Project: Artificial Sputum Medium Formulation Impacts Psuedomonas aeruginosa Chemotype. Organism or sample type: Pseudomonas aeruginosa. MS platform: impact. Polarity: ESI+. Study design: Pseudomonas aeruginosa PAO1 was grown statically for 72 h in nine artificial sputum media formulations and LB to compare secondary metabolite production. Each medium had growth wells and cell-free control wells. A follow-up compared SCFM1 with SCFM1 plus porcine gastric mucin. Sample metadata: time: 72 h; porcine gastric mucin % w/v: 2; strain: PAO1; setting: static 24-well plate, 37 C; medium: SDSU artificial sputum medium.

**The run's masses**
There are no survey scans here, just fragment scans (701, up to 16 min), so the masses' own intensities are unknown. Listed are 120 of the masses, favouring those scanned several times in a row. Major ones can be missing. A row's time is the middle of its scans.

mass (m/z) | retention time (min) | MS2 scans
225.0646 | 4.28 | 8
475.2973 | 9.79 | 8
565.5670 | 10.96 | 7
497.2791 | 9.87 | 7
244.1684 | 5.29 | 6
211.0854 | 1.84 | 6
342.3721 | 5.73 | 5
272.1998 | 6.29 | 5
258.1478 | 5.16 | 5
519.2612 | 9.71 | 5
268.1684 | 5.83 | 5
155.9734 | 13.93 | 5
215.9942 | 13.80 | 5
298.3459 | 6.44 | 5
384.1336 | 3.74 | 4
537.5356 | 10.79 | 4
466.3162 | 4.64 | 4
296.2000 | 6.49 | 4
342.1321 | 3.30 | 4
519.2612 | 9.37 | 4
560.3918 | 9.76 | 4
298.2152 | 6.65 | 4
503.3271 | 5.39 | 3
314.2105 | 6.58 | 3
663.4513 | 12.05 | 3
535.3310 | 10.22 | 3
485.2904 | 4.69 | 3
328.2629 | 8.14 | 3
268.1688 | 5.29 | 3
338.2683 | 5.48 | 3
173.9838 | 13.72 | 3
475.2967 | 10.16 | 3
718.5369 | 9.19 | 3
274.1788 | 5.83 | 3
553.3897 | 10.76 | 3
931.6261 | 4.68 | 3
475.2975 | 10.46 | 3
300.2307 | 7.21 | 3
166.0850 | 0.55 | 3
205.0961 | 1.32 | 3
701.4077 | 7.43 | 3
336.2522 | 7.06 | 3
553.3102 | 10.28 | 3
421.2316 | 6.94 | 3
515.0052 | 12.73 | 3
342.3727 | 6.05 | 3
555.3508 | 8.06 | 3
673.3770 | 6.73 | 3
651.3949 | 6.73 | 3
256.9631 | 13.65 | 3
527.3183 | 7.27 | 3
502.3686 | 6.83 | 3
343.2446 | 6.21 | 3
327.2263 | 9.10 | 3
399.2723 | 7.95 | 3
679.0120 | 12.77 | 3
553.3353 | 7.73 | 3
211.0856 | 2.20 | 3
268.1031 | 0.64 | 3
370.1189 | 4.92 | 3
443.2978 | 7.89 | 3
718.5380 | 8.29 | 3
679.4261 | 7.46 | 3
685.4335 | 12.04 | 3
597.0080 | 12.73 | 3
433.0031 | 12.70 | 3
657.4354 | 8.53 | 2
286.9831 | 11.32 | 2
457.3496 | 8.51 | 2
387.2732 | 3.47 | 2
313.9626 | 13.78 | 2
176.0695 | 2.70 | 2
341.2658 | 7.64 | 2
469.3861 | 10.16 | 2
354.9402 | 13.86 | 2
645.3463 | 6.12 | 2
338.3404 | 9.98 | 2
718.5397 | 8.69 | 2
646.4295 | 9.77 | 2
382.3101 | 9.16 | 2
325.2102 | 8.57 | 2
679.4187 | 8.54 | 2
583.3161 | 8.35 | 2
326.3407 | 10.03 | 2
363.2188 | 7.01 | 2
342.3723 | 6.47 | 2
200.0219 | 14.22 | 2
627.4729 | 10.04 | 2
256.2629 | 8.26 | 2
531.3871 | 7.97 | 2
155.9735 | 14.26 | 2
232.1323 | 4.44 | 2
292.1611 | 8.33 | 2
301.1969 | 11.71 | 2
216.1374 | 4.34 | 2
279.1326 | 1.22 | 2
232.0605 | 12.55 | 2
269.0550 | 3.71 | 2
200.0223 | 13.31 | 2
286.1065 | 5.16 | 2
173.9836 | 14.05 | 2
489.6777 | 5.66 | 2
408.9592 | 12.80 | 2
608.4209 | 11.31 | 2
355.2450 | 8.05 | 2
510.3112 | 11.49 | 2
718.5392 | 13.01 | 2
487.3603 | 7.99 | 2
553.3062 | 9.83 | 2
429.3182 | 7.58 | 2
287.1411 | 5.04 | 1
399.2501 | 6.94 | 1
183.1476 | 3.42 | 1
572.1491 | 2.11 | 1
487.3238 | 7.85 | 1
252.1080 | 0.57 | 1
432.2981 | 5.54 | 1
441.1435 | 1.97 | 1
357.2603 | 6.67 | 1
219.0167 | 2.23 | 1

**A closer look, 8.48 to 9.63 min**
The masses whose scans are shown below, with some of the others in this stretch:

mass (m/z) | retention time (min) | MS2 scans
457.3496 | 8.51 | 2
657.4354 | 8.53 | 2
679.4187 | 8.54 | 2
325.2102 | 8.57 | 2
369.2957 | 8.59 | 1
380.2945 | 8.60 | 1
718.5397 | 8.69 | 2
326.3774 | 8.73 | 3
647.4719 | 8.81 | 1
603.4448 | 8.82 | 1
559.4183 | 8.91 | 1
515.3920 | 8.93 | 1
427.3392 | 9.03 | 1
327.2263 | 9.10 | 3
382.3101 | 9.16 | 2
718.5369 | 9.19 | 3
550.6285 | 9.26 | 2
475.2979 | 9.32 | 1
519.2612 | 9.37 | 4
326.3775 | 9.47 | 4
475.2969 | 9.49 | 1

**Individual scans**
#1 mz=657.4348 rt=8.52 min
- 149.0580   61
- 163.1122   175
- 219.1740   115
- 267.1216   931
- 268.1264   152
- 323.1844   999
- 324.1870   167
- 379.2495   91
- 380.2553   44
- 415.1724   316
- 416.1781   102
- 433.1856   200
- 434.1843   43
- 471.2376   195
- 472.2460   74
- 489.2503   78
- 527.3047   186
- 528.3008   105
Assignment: Tentatively CC(C)(C)c1cc(CCC(=O)OCC(CO)(CO)COC(=O)CCc2cc(C(C)(C)C)c(O)c(C(C)(C)C)c2)cc(C(C)(C)C)c1O (C39H60O8, [M+H]+). Class: Benzene and substituted derivatives.
Possible structures for C39H60O8 [M+H]+ (probability):
  65% CC(C)(C)c1cc(CCC(=O)OCC(CO)(CO)COC(=O)CCc2cc(C(C)(C)C)c(O)c(C(C)(C)C)c2)cc(C(C)(C)C)c1O
  7% CC(C)(C)c1cc(CCC(=O)OCC(C)(COC(=O)CCc2cc(C(C)(C)C)c(O)c(C(C)(C)C)c2)C(O)O)cc(C(C)(C)C)c1O
  28% other
Annotated peaks:
  471.2376: C27H35O7+
  433.1856: C23H29O8+
  415.1724: C23H27O7+
  323.1844: C18H27O5+
  267.1216: C14H19O5+
  219.1740: C15H23O+
  149.0580: C9H9O2+

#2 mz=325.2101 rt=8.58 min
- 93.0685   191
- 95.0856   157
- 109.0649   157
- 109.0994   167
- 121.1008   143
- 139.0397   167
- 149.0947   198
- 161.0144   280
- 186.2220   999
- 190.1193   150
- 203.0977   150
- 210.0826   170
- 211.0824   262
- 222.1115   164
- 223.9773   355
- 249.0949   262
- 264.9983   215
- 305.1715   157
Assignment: Small ions: 121.1008 C9H13+, 109.0649 C7H9O+, 95.0856 C7H11+. No confident formula. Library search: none.

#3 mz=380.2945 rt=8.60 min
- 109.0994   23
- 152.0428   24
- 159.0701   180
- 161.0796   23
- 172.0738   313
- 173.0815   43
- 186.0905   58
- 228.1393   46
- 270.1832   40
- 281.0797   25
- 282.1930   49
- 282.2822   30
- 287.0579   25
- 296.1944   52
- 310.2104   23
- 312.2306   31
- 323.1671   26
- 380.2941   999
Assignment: C26H38NO+; most likely C26H37NO as [M+H]+. No structure assigned. This scan alone may not settle the call.
Possible structures for C26H37NO [M+H]+ (probability):
  9% 1-prop-2-enyl-2-[(E)-tetradec-1-enyl]quinolin-4-one, C=CCn1c(C=CCCCCCCCCCCCC)cc(=O)c2ccccc21
  4% 1-propyl-2-tetradec-3-ynylquinolin-4-one, CCCCCCCCCCC#CCCc1cc(=O)c2ccccc2n1CCC
  87% other
Annotated peaks:
  380.2941: C26H38NO+ precursor
  312.2306: C21H30NO+ loss of C5H8
  270.1832: C18H24NO+
  186.0905: C12H12NO+
  173.0815: C11H11NO+•
  172.0738: C11H10NO+
  109.0994: C8H13+

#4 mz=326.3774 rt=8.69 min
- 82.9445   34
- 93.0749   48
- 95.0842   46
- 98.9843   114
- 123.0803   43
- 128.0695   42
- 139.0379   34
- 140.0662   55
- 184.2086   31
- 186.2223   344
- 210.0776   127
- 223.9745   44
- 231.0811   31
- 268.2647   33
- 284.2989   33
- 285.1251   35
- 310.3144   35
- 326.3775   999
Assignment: Ion formula probably C22H48N+.

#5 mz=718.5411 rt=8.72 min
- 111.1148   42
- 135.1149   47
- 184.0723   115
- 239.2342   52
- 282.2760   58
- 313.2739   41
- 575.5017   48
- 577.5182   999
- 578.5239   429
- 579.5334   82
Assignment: Neutral losses: C2H8NO4P to 577.5182. Tentative formulas, best first: C39H76NO10+, score 0.34. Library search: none.

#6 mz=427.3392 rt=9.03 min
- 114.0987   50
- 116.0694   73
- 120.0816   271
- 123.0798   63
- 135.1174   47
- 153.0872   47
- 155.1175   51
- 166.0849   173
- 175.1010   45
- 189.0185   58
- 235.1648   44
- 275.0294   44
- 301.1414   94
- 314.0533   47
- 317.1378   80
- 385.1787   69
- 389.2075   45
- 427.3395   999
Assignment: Small ions: 155.1175 C8H15N2O+, 116.0694 C5H10NO2+. No confident formula. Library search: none.

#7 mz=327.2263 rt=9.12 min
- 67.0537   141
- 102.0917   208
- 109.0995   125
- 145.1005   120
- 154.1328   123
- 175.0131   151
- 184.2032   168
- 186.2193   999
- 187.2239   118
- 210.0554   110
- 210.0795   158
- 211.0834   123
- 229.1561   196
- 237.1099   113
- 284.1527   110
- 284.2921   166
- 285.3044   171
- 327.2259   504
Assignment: Small ions: 102.0917 C5H12NO+, 67.0537 C5H7+. Tentative formulas, best first: C17H31N2O4+, score 0.24. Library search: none.

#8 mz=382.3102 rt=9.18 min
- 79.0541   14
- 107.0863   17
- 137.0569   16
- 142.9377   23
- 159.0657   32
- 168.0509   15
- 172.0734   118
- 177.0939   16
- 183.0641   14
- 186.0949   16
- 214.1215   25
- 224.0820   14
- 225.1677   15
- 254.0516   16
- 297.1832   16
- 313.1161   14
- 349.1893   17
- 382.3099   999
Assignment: Ion formula probably C26H40NO+. This scan alone may not settle the call.

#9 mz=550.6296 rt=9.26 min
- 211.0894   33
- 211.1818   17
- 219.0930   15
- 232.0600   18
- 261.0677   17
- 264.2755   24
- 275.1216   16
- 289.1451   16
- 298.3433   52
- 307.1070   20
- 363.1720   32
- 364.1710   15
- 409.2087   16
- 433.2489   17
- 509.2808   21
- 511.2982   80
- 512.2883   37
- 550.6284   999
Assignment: Ion formula probably C38H80N+. This scan alone may not settle the call.

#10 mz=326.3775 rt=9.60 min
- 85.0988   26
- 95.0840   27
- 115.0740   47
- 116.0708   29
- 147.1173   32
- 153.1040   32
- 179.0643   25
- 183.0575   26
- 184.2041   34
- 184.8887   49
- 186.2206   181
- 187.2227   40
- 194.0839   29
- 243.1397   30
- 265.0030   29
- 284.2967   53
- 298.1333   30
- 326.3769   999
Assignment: [M]+ of C22H48N; a weak lead is Didecyl-dimethylammonium, CCCCCCCCCC[N+](C)(C)CCCCCCCCCC or something close to it.

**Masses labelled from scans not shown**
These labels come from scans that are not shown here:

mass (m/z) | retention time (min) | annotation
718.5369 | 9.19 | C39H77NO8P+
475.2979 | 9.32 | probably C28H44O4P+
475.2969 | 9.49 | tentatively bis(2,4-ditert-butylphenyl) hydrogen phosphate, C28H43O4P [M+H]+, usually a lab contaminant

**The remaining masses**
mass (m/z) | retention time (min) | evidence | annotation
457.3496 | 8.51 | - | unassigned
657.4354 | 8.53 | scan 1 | tentatively CC(C)(C)c1cc(CCC(=O)OCC(CO)(CO)COC(=O)CCc2cc(C(C)(C)C)c(O)c(C(C)(C)C)c2)cc(C(C)(C)C)c1O, C39H60O8 [M+H]+, usually a lab contaminant
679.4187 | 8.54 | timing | probably [M+Na]+ of the molecule that gives 657.4354 (C39H60O8), usually a lab contaminant
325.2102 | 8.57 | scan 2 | unassigned
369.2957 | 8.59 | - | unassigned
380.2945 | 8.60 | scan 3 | probably C26H37NO [M+H]+
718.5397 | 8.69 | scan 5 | unassigned
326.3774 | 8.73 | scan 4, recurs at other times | tentatively C22H48N+ (perhaps background, or a peak's tail)
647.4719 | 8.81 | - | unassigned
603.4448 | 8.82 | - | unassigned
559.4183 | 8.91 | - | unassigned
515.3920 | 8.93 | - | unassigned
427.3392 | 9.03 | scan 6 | unassigned
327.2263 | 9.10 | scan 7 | unassigned
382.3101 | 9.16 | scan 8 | tentatively C26H40NO+
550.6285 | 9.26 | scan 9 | tentatively C38H80N+
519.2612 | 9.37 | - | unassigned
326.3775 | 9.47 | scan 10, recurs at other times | tentatively Didecyl-dimethylammonium or an isomer, C22H48N [M]+, usually a lab contaminant (perhaps background, or a peak's tail)

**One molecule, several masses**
- At 8.53 min, 2 masses probably come from one molecule, tentatively CC(C)(C)c1cc(CCC(=O)OCC(CO)(CO)COC(=O)CCc2cc(C(C)(C)C)c(O)c(C(C)(C)C)c2)cc(C(C)(C)C)c1O (C39H60O8), usually a lab contaminant: 657.4354 [M+H]+ and 679.4187 [M+Na]+.